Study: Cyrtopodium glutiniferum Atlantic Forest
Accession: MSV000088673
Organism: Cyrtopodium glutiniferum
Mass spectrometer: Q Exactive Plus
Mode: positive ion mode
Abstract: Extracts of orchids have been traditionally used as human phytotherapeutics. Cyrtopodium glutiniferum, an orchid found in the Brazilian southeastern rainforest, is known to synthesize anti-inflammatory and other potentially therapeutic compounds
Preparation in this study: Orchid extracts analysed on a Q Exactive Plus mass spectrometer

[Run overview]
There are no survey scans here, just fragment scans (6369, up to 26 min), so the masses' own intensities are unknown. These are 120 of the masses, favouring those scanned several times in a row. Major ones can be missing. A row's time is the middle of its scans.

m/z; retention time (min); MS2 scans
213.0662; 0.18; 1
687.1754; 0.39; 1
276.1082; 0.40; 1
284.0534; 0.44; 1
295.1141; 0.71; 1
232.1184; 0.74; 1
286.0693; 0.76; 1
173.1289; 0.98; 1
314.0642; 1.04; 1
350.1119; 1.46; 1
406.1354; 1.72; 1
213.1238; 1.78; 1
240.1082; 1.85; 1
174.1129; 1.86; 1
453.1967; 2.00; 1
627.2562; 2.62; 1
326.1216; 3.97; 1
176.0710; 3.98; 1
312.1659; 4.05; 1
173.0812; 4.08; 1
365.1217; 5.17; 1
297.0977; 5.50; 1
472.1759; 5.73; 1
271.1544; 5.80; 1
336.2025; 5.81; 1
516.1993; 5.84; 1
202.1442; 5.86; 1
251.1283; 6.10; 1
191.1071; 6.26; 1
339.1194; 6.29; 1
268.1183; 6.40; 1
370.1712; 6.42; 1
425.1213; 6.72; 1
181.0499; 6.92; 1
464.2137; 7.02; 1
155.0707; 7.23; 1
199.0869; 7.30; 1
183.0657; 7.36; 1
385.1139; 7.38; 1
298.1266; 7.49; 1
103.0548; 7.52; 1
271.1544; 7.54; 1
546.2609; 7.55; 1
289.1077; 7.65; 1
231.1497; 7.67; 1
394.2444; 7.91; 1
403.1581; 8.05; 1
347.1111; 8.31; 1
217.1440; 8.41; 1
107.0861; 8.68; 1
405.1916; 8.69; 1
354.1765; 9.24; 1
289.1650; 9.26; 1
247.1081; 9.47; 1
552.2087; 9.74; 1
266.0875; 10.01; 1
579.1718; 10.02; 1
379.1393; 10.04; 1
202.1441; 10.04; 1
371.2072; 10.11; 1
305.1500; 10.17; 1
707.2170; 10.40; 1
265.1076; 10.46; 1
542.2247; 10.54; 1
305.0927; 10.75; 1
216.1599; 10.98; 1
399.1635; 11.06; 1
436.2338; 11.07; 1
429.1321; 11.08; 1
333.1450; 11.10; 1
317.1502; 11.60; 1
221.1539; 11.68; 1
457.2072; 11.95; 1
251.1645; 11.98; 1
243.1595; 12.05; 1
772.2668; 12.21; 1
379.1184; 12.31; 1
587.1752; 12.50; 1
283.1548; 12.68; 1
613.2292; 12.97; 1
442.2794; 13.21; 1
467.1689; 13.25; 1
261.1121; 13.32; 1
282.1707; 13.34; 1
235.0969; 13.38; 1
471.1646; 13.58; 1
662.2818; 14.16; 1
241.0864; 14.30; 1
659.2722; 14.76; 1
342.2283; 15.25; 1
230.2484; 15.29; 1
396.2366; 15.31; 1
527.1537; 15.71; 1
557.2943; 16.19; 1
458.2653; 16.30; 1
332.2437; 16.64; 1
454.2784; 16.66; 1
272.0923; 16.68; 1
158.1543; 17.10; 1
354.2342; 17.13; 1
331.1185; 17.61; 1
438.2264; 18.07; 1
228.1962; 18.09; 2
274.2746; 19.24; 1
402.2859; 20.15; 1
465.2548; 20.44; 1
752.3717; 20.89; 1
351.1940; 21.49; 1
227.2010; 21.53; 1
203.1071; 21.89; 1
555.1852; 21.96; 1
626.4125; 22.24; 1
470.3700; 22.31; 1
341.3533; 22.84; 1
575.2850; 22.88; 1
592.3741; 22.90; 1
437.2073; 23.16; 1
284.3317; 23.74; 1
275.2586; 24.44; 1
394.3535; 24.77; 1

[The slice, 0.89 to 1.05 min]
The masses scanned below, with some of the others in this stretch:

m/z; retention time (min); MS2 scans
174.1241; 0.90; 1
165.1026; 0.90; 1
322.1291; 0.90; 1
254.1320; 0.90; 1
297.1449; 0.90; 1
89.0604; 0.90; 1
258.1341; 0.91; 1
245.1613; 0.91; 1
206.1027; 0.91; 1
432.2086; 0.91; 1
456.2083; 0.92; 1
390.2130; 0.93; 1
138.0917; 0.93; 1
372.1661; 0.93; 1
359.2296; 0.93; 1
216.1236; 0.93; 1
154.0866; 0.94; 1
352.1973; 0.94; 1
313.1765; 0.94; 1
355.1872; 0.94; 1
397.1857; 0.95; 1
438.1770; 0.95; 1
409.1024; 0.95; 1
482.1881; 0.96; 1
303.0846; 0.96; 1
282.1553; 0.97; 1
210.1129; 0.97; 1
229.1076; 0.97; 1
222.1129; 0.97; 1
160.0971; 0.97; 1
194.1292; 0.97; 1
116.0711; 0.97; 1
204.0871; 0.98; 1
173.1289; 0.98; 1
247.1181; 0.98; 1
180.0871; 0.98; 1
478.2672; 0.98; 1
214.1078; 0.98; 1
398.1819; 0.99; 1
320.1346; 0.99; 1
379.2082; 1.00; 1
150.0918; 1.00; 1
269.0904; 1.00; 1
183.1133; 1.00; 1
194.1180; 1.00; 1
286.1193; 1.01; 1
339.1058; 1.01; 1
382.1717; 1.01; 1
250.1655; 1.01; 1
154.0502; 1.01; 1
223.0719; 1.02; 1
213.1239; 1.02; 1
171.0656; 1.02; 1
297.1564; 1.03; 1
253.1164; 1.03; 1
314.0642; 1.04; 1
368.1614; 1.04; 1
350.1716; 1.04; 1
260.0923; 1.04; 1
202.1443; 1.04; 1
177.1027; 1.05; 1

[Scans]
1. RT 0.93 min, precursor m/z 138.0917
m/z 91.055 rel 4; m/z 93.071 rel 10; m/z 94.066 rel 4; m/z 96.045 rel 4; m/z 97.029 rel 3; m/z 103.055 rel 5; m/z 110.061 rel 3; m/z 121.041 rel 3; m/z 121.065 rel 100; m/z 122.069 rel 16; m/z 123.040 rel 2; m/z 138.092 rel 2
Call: The ion is C8H12NO+.
Assigned peaks: 93.071 C7H9+ (loss of CH3NO) | 96.045 C5H6NO+ (loss of C3H6) | 103.055 C8H7+ (loss of H2O + NH3) | 121.065 C8H9O+ (loss of NH3) | 138.092 precursor

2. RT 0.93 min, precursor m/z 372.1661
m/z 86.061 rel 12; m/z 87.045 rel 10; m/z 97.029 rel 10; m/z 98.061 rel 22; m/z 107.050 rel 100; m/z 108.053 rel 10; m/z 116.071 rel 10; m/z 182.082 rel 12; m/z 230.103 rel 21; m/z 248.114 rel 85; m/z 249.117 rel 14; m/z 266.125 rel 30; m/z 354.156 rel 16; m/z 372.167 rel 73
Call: The ion is C17H26NO8+.
Assigned peaks: 86.061 C4H8NO+ | 87.045 C4H7O2+ | 97.029 C5H5O2+ | 98.061 C5H8NO+ | 107.050 C7H7O+ | 116.071 C5H10NO2+ | 182.082 C9H12NO3+ (loss of C8H14O5) | 230.103 C10H16NO5+ (loss of C7H10O3) | 248.114 C10H18NO6+ (loss of C7H8O2) | 266.125 C10H20NO7+ (loss of C7H6O) | 354.156 C17H24NO7+ (loss of H2O) | 372.167 precursor

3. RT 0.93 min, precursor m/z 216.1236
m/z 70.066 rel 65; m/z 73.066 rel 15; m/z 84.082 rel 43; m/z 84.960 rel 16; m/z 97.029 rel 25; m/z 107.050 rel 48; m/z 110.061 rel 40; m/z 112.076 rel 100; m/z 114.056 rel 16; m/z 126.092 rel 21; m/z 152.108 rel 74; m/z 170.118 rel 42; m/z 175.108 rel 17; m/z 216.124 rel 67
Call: Likely formula C10H17NO4 ([M+H]+, ion C10H18NO4+).
Assigned peaks: 70.066 C4H8N+ (loss of C6H10O4) | 73.066 C4H9O+ (loss of C6H9NO3) | 84.082 C5H10N+ (loss of C5H8O4) | 97.029 C5H5O2+ (loss of C5H13NO2) | 107.050 C7H7O+ | 110.061 C6H8NO+ (loss of C4H10O3) | 112.076 C6H10NO+ (loss of C4H8O3) | 114.056 C5H8NO2+ (loss of C5H10O2) | 126.092 C7H12NO+ (loss of C3H6O3) | 152.108 C9H14NO+ (loss of CH2O2 + H2O) | 170.118 C9H16NO2+ (loss of CH2O2) | 216.124 precursor

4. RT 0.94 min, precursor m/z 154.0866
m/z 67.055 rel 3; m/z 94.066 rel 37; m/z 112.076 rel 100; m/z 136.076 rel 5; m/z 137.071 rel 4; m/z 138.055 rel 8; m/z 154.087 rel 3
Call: The ion is C8H12NO2+.
Assigned peaks: 94.066 C6H8N+ (loss of C2H4O2) | 112.076 C6H10NO+ (loss of C2H2O) | 136.076 C8H10NO+ (loss of H2O) | 138.055 C7H8NO2+ (loss of CH4) | 154.087 precursor

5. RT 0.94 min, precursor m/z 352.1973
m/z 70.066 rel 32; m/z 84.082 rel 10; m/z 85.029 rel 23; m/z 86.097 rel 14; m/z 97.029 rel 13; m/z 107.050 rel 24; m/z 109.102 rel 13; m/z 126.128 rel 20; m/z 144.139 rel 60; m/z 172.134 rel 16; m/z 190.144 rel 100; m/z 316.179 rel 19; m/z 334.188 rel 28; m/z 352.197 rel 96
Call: Likely formula C15H29NO8 ([M+H]+, ion C15H30NO8+).
Assigned peaks: 70.066 C4H8N+ | 84.082 C5H10N+ | 85.029 C4H5O2+ | 86.097 C5H12N+ | 97.029 C5H5O2+ | 107.050 C7H7O+ | 109.102 C8H13+ | 126.128 C8H16N+ | 144.139 C8H18NO+ | 172.134 C9H18NO2+ (loss of C6H12O6) | 190.144 C9H20NO3+ (loss of C6H10O5) | 334.188 C15H28NO7+ (loss of H2O) | 352.197 precursor

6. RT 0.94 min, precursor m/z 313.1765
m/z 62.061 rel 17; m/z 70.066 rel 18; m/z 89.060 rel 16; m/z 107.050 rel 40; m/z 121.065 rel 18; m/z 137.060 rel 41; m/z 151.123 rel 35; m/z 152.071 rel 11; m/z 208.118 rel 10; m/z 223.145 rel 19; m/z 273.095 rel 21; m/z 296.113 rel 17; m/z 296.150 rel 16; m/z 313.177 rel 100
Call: Tentative composition C15H25N2O5+.
Assigned peaks: 62.061 C2H8NO+ | 70.066 C4H8N+ | 89.060 C4H9O2+ | 107.050 C7H7O+ | 121.065 C8H9O+ (loss of C7H16N2O4) | 137.060 C8H9O2+ (loss of C7H16N2O3) | 151.123 C9H15N2+ (loss of C6H10O5) | 152.071 C8H10NO2+ (loss of C7H15NO3) | 208.118 C8H18NO5+ (loss of C7H7N) | 223.145 C12H19N2O2+ (loss of C3H6O3) | 296.150 C15H22NO5+ (loss of NH3) | 313.177 precursor

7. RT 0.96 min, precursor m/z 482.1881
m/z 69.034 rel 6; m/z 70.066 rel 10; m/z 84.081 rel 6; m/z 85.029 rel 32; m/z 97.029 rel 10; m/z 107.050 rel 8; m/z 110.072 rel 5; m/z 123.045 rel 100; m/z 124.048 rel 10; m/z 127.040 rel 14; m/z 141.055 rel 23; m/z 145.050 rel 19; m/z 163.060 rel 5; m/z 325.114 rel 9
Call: The ion is C19H32NO13+.
Assigned peaks: 69.034 C4H5O+ | 85.029 C4H5O2+ | 97.029 C5H5O2+ | 107.050 C7H7O+ | 123.045 C7H7O2+ | 127.040 C6H7O3+ | 141.055 C7H9O3+ | 145.050 C6H9O4+ | 163.060 C6H11O5+ | 325.114 C12H21O10+ (loss of C7H11NO3)

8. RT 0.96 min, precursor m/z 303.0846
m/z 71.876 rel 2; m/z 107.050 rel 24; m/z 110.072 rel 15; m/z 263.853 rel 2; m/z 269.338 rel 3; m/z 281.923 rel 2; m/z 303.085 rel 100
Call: Likely formula C11H20O7 ([M+K]+, ion C11H20KO7+). This ion alone may not settle the call.
Assigned peaks: 107.050 C7H7O+ | 303.085 precursor

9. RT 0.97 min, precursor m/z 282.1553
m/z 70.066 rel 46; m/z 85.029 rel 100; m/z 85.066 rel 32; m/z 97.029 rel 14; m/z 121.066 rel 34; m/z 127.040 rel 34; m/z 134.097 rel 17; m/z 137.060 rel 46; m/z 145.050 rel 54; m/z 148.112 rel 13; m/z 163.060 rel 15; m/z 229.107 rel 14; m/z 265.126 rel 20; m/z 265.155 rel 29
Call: Appears at about the same time as scan 8, and the two masses fit one molecule, C11H20O7, as [M+K]+ there and [M+NH4]+ here. That would make the ion C11H24NO7+.
Assigned peaks: 85.029 C4H5O2+ | 85.066 C5H9O+ (loss of C6H15NO6) | 97.029 C5H5O2+ | 121.066 C8H9O+ | 127.040 C6H7O3+ | 137.060 C8H9O2+ | 145.050 C6H9O4+ | 163.060 C6H11O5+ (loss of C5H13NO2)

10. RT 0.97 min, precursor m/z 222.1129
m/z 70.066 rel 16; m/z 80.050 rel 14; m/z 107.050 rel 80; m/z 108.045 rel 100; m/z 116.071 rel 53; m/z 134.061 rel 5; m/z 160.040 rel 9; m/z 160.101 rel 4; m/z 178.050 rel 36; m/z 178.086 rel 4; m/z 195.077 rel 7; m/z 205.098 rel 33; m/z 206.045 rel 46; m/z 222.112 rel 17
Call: Likely formula C12H15NO3 ([M+H]+, ion C12H16NO3+).
Assigned peaks: 70.066 C4H8N+ (loss of C8H8O3) | 80.050 C5H6N+ (loss of C7H10O3) | 107.050 C7H7O+ (loss of C5H9NO2) | 108.045 C6H6NO+ (loss of C6H10O2) | 116.071 C5H10NO2+ (loss of C7H6O) | 134.061 C8H8NO+ (loss of C4H8O2) | 160.040 C9H6NO2+ | 178.050 C9H8NO3+ (loss of C3H8) | 222.112 precursor

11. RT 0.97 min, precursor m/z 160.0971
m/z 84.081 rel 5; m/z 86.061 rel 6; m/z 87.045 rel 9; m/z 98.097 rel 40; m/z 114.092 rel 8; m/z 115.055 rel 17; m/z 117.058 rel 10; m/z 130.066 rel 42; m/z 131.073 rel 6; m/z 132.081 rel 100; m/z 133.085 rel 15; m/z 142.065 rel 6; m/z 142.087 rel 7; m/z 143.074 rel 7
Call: Tentative composition C7H14NO3+. May be an in-source fragment.

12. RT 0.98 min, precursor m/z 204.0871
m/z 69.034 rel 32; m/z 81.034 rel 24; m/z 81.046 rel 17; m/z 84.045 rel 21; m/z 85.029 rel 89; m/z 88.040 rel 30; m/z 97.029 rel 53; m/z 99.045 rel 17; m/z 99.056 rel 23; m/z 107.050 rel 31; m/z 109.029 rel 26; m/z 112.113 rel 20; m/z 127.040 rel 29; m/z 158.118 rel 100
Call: The ion is C8H14NO5+.
Structure candidates, most likely first: N#CCC1OC(CO)C(O)C(O)C1O as [M+H]+ 19% | N-Acetyl-glucopyranosylamine, CC(=O)NC1OC(CO)C(O)C(O)C1O as [M+H-H2O]+ 6% | none of these 75%
Assigned peaks: 69.034 C4H5O+ (loss of C4H9NO4) | 81.034 C5H5O+ (loss of C3H9NO4) | 84.045 C4H6NO+ (loss of C4H8O4) | 85.029 C4H5O2+ (loss of C4H9NO3) | 88.040 C3H6NO2+ (loss of C5H8O3) | 97.029 C5H5O2+ (loss of C3H9NO3) | 99.045 C5H7O2+ (loss of C3H7NO3) | 107.050 C7H7O+ | 109.029 C6H5O2+ | 127.040 C6H7O3+ (loss of C2H7NO2)

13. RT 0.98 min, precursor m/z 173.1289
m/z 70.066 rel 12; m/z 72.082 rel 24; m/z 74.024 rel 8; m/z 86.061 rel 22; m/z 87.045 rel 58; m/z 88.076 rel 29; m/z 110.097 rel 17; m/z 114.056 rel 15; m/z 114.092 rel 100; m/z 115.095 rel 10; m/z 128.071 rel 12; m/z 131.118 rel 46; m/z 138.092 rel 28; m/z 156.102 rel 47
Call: The ion is C8H17N2O2+.
Assigned peaks: 70.066 C4H8N+ (loss of C4H9NO2) | 72.082 C4H10N+ (loss of C4H7NO2) | 74.024 C2H4NO2+ (loss of C6H13N) | 86.061 C4H8NO+ (loss of C4H9NO) | 87.045 C4H7O2+ (loss of C4H10N2) | 88.076 C4H10NO+ (loss of C4H7NO) | 110.097 C7H12N+ (loss of CH5NO2) | 114.056 C5H8NO2+ (loss of C3H9N) | 114.092 C6H12NO+ (loss of C2H5NO) | 128.071 C6H10NO2+ (loss of C2H7N) | 131.118 C6H15N2O+ (loss of C2H2O) | 138.092 C8H12NO+ (loss of H2O + NH3) | 156.102 C8H14NO2+ (loss of NH3)

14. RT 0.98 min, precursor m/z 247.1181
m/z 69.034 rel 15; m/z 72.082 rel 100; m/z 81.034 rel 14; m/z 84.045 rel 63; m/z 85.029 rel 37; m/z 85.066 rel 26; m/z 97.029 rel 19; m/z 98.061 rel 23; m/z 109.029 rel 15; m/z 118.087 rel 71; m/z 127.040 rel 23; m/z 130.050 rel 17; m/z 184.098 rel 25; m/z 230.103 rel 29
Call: Tentative composition C11H19O6+. Some main peaks are unassigned, so the spectrum may be mixed.

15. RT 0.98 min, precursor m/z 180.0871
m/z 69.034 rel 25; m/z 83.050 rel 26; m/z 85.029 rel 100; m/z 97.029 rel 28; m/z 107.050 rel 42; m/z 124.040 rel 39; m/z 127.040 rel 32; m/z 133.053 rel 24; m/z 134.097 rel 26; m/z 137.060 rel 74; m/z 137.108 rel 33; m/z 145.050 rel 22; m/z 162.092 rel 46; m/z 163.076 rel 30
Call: Tentative composition C6H14NO5+.

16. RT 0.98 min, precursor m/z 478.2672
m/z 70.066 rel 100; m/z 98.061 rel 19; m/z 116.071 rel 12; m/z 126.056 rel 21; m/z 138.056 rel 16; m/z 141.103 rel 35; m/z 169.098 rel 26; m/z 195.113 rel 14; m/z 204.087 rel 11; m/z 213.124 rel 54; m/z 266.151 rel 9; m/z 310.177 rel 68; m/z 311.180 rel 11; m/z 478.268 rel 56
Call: [M+H]+ of C23H35N5O6; a weak lead is CC(N)C(=O)N1CCCC1C(=O)N1CCCC1C(=O)N1CCCC1C(=O)N1CCCC1C(=O)O or something close to it. Likely class: Polypeptides.
Structure candidates for C23H35N5O6 [M+H]+, most likely first: CC(N)C(=O)N1CCCC1C(=O)N1CCCC1C(=O)N1CCCC1C(=O)N1CCCC1C(=O)O 43% | none of these 57%
Assigned peaks: 70.066 C4H8N+ | 98.061 C5H8NO+ | 116.071 C5H10NO2+ | 126.056 C6H8NO2+ | 138.056 C7H8NO2+ | 141.103 C7H13N2O+ | 169.098 C8H13N2O2+ | 195.113 C10H15N2O2+ | 204.087 C8H14NO5+ | 213.124 C10H17N2O3+ | 266.151 C13H20N3O3+ | 310.177 C15H24N3O4+ (loss of C8H12N2O2) | 478.268 precursor

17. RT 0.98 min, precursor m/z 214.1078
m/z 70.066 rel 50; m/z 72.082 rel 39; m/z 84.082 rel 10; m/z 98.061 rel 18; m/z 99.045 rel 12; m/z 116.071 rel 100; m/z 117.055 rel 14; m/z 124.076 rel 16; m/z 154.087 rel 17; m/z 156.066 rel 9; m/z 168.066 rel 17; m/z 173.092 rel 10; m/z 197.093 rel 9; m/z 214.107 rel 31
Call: The ion is C10H16NO4+.
Assigned peaks: 70.066 C4H8N+ (loss of C6H8O4) | 72.082 C4H10N+ (loss of C6H6O4) | 84.082 C5H10N+ (loss of C5H6O4) | 98.061 C5H8NO+ (loss of C5H8O3) | 99.045 C5H7O2+ (loss of C5H9NO2) | 116.071 C5H10NO2+ (loss of C5H6O2) | 117.055 C5H9O3+ (loss of C5H7NO) | 124.076 C7H10NO+ (loss of C3H6O3) | 154.087 C8H12NO2+ (loss of C2H4O2) | 156.066 C7H10NO3+ (loss of C3H6O) | 168.066 C8H10NO3+ (loss of C2H6O) | 214.107 precursor

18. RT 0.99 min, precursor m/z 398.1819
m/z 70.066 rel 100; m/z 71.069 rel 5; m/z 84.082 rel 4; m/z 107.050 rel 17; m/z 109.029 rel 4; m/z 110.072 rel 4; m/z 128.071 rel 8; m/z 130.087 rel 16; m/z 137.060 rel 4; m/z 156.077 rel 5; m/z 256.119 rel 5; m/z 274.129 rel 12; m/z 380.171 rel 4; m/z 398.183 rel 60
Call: Small ions: 130.087 C6H12NO2+, 128.071 C6H10NO2+, 107.050 C7H7O+.

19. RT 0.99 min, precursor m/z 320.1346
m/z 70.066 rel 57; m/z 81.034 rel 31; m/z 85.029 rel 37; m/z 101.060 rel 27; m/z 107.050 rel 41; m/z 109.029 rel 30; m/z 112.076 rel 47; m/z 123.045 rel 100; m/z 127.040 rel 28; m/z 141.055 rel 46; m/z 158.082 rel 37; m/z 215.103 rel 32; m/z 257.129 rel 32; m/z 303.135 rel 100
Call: The ion is C13H22NO8+. This scan alone may not settle the call.
Assigned peaks: 81.034 C5H5O+ | 85.029 C4H5O2+ | 101.060 C5H9O2+ | 107.050 C7H7O+ | 109.029 C6H5O2+ | 123.045 C7H7O2+ (loss of C6H15NO6) | 127.040 C6H7O3+ (loss of C7H15NO5) | 141.055 C7H9O3+ (loss of C6H13NO5) | 158.082 C7H12NO3+ (loss of C6H10O5)

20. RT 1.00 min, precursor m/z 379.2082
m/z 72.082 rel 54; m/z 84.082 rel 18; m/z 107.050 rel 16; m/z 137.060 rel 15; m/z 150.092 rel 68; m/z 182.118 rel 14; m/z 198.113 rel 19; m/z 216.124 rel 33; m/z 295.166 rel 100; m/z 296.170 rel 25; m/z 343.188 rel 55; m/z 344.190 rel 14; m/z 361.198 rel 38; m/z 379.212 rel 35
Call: Likely formula C16H30N2O8 ([M+H]+, ion C16H31N2O8+).
Structure candidates for C16H30N2O8 [M+H]+, most likely first: CC(C)C(NC(=O)C(NCC(=O)C(O)C(O)C(O)CO)C(C)C)C(=O)O (in silico) 12% | CC(C)C(NC(=O)C(NCC1(O)OC(CO)C(O)C1O)C(C)C)C(=O)O (in silico) 4% | none of these 84%
Assigned peaks: 72.082 C4H10N+ | 84.082 C5H10N+ | 107.050 C7H7O+ | 137.060 C8H9O2+ | 150.092 C9H12NO+ | 182.118 C10H16NO2+ (loss of C6H15NO6) | 198.113 C10H16NO3+ (loss of C6H15NO5) | 216.124 C10H18NO4+ (loss of C6H13NO4) | 295.166 C15H23N2O4+ | 343.188 C16H27N2O6+ (loss of 2 H2O) | 361.198 C16H29N2O7+ (loss of H2O) | 379.212 precursor

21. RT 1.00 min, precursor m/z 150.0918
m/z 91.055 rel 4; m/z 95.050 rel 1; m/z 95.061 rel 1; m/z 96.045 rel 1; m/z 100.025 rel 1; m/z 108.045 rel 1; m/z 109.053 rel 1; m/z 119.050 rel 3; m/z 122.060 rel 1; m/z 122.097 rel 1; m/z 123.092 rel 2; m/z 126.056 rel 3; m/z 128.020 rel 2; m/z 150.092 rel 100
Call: The ion is C9H12NO+.
Assigned peaks: 91.055 C7H7+ (loss of C2H5NO) | 95.050 C6H7O+ (loss of C3H5N) | 96.045 C5H6NO+ (loss of C4H6) | 108.045 C6H6NO+ (loss of C3H6) | 109.053 C6H7NO+• | 119.050 C8H7O+ (loss of CH5N) | 122.060 C7H8NO+ (loss of C2H4) | 122.097 C8H12N+ (loss of CO) | 150.092 precursor

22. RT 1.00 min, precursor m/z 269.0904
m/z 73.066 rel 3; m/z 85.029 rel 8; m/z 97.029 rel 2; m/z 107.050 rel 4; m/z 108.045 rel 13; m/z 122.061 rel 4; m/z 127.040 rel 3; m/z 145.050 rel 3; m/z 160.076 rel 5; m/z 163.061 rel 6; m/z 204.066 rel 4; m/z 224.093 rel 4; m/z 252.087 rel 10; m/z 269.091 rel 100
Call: Small ions: 127.040 C6H7O3+, 122.061 C7H8NO+, 108.045 C6H6NO+, 107.050 C7H7O+, 97.029 C5H5O2+, 85.029 C4H5O2+, 73.066 C4H9O+.

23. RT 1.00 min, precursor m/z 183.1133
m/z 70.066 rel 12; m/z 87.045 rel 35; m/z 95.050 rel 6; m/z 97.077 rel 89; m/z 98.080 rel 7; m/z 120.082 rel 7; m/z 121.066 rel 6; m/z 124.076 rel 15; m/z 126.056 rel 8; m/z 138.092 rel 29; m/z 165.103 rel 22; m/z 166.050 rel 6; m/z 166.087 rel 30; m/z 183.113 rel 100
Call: Tentative composition C9H15N2O2+.
Assigned peaks: 70.066 C4H8N+ (loss of C5H7NO2) | 87.045 C4H7O2+ (loss of C5H8N2) | 95.050 C6H7O+ (loss of C3H8N2O) | 97.077 C5H9N2+ (loss of C4H6O2) | 120.082 C8H10N+ (loss of CH5NO2) | 121.066 C8H9O+ (loss of CH6N2O) | 124.076 C7H10NO+ (loss of C2H5NO) | 126.056 C6H8NO2+ (loss of C3H7N) | 138.092 C8H12NO+ (loss of CH3NO) | 165.103 C9H13N2O+ (loss of H2O) | 166.087 C9H12NO2+ (loss of NH3) | 183.113 precursor

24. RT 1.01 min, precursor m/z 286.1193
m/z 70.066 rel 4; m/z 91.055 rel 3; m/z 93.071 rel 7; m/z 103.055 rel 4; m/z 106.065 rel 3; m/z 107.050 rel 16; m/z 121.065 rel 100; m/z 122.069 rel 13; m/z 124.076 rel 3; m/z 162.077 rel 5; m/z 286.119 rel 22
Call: Tentative composition C15H16N3O3+.
Assigned peaks: 93.071 C7H9+ (loss of C8H7N3O3) | 107.050 C7H7O+ (loss of C8H9N3O2) | 121.065 C8H9O+ (loss of C7H7N3O2) | 286.119 precursor

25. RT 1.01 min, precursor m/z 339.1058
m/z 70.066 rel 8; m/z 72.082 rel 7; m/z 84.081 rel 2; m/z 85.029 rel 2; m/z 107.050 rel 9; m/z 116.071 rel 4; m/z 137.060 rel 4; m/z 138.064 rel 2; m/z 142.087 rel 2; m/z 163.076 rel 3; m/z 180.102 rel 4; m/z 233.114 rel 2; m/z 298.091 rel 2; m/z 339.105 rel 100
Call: Small ions: 142.087 C7H12NO2+, 116.071 C5H10NO2+, 107.050 C7H7O+, 85.029 C4H5O2+, 84.081 C5H10N+. Often a marker: 84.081 (lysine or pipecolate immonium); isomers are possible.

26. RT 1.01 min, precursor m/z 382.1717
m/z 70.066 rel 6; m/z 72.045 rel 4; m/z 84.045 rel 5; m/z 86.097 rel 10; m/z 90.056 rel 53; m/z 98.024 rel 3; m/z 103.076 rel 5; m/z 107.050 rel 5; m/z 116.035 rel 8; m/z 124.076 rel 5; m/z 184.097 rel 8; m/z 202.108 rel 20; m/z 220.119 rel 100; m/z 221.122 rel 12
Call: The ion is C15H28NO10+.
Assigned peaks: 70.066 C4H8N+ | 72.045 C3H6NO+ | 84.045 C4H6NO+ | 86.097 C5H12N+ | 90.056 C3H8NO2+ | 103.076 C5H11O2+ | 107.050 C7H7O+ | 116.035 C4H6NO3+ | 124.076 C7H10NO+ | 202.108 C9H16NO4+ (loss of C6H12O6) | 220.119 C9H18NO5+ (loss of C6H10O5)

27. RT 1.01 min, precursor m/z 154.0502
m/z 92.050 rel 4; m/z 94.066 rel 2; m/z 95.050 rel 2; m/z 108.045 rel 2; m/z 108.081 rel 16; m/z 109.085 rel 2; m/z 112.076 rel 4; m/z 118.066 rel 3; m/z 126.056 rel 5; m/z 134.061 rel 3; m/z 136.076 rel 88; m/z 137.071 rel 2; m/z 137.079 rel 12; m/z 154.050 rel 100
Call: Tentative composition C7H8NO3+.

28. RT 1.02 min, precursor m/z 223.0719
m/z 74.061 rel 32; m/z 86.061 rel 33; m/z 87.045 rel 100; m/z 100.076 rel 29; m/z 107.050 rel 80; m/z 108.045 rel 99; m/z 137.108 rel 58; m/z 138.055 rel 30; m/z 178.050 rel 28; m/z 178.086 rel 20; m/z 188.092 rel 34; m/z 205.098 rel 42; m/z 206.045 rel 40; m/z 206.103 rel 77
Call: Likely formula C10H10N2O4 ([M+H]+, ion C10H11N2O4+).
Assigned peaks: 86.061 C4H8NO+ (loss of C6H3NO3) | 87.045 C4H7O2+ (loss of C6H4N2O2) | 107.050 C7H7O+ (loss of C3H4N2O3) | 108.045 C6H6NO+ (loss of C4H5NO3) | 138.055 C7H8NO2+ (loss of C3H3NO2) | 178.050 C9H8NO3+ (loss of CH3NO) | 206.045 C10H8NO4+ (loss of NH3)

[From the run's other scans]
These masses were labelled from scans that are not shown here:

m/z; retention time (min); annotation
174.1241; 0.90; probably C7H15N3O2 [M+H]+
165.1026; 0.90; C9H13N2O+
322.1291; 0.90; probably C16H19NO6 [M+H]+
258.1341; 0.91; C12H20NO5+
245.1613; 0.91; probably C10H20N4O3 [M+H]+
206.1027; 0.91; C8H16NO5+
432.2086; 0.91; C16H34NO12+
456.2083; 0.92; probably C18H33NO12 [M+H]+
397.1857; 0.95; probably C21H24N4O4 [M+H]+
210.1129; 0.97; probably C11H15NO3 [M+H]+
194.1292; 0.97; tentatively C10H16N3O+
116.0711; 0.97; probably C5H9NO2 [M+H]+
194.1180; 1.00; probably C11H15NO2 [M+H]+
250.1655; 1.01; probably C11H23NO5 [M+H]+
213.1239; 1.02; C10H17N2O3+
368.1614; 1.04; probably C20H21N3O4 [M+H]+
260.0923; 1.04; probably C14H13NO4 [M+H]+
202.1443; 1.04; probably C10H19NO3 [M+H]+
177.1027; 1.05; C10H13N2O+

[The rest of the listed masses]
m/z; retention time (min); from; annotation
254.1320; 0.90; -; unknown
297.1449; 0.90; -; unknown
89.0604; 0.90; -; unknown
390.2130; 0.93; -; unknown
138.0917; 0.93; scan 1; C8H12NO+
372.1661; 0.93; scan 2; C17H26NO8+
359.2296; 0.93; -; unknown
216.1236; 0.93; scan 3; probably C10H17NO4 [M+H]+
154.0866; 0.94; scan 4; C8H12NO2+
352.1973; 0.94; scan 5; probably C15H29NO8 [M+H]+
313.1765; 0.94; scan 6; tentatively C15H25N2O5+
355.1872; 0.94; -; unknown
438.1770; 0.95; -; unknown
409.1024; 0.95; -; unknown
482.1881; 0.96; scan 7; C19H32NO13+
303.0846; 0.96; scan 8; probably C11H20O7 [M+K]+
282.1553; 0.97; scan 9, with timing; probably [M+NH4]+ of the molecule that gives 303.0846 (C11H20O7)
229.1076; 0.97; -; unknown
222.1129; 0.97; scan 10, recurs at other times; probably C12H15NO3 [M+H]+ (perhaps background, or a peak's tail)
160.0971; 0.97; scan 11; tentatively C7H14NO3+
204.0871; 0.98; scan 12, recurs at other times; C8H14NO5+ (perhaps background, or a peak's tail)
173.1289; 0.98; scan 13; C8H17N2O2+
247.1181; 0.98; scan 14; tentatively C11H19O6+ (the spectrum may be mixed)
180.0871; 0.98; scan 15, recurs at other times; tentatively C6H14NO5+ (perhaps background, or a peak's tail)
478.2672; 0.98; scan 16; tentatively CC(N)C(=O)N1CCCC1C(=O)N1CCCC1C(=O)N1CCCC1C(=O)N1CCCC1C(=O)O or an isomer, C23H35N5O6 [M+H]+
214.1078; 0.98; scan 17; C10H16NO4+
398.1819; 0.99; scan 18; unknown
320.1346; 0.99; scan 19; probably C13H22NO8+
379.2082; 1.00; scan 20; probably C16H30N2O8 [M+H]+
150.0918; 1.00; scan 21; C9H12NO+
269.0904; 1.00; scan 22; unknown
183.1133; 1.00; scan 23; tentatively C9H15N2O2+
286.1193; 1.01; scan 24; tentatively C15H16N3O3+
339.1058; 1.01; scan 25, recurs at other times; unknown (perhaps background, or a peak's tail)
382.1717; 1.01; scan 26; C15H28NO10+
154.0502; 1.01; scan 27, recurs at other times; tentatively C7H8NO3+ (perhaps background, or a peak's tail)
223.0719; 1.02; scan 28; probably C10H10N2O4 [M+H]+
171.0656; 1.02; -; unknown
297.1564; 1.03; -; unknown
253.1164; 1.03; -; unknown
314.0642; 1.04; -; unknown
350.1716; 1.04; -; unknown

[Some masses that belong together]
- At 0.96 min, 2 masses probably come from one molecule, C11H20O7: 303.0846 [M+K]+ and 282.1553 [M+NH4]+.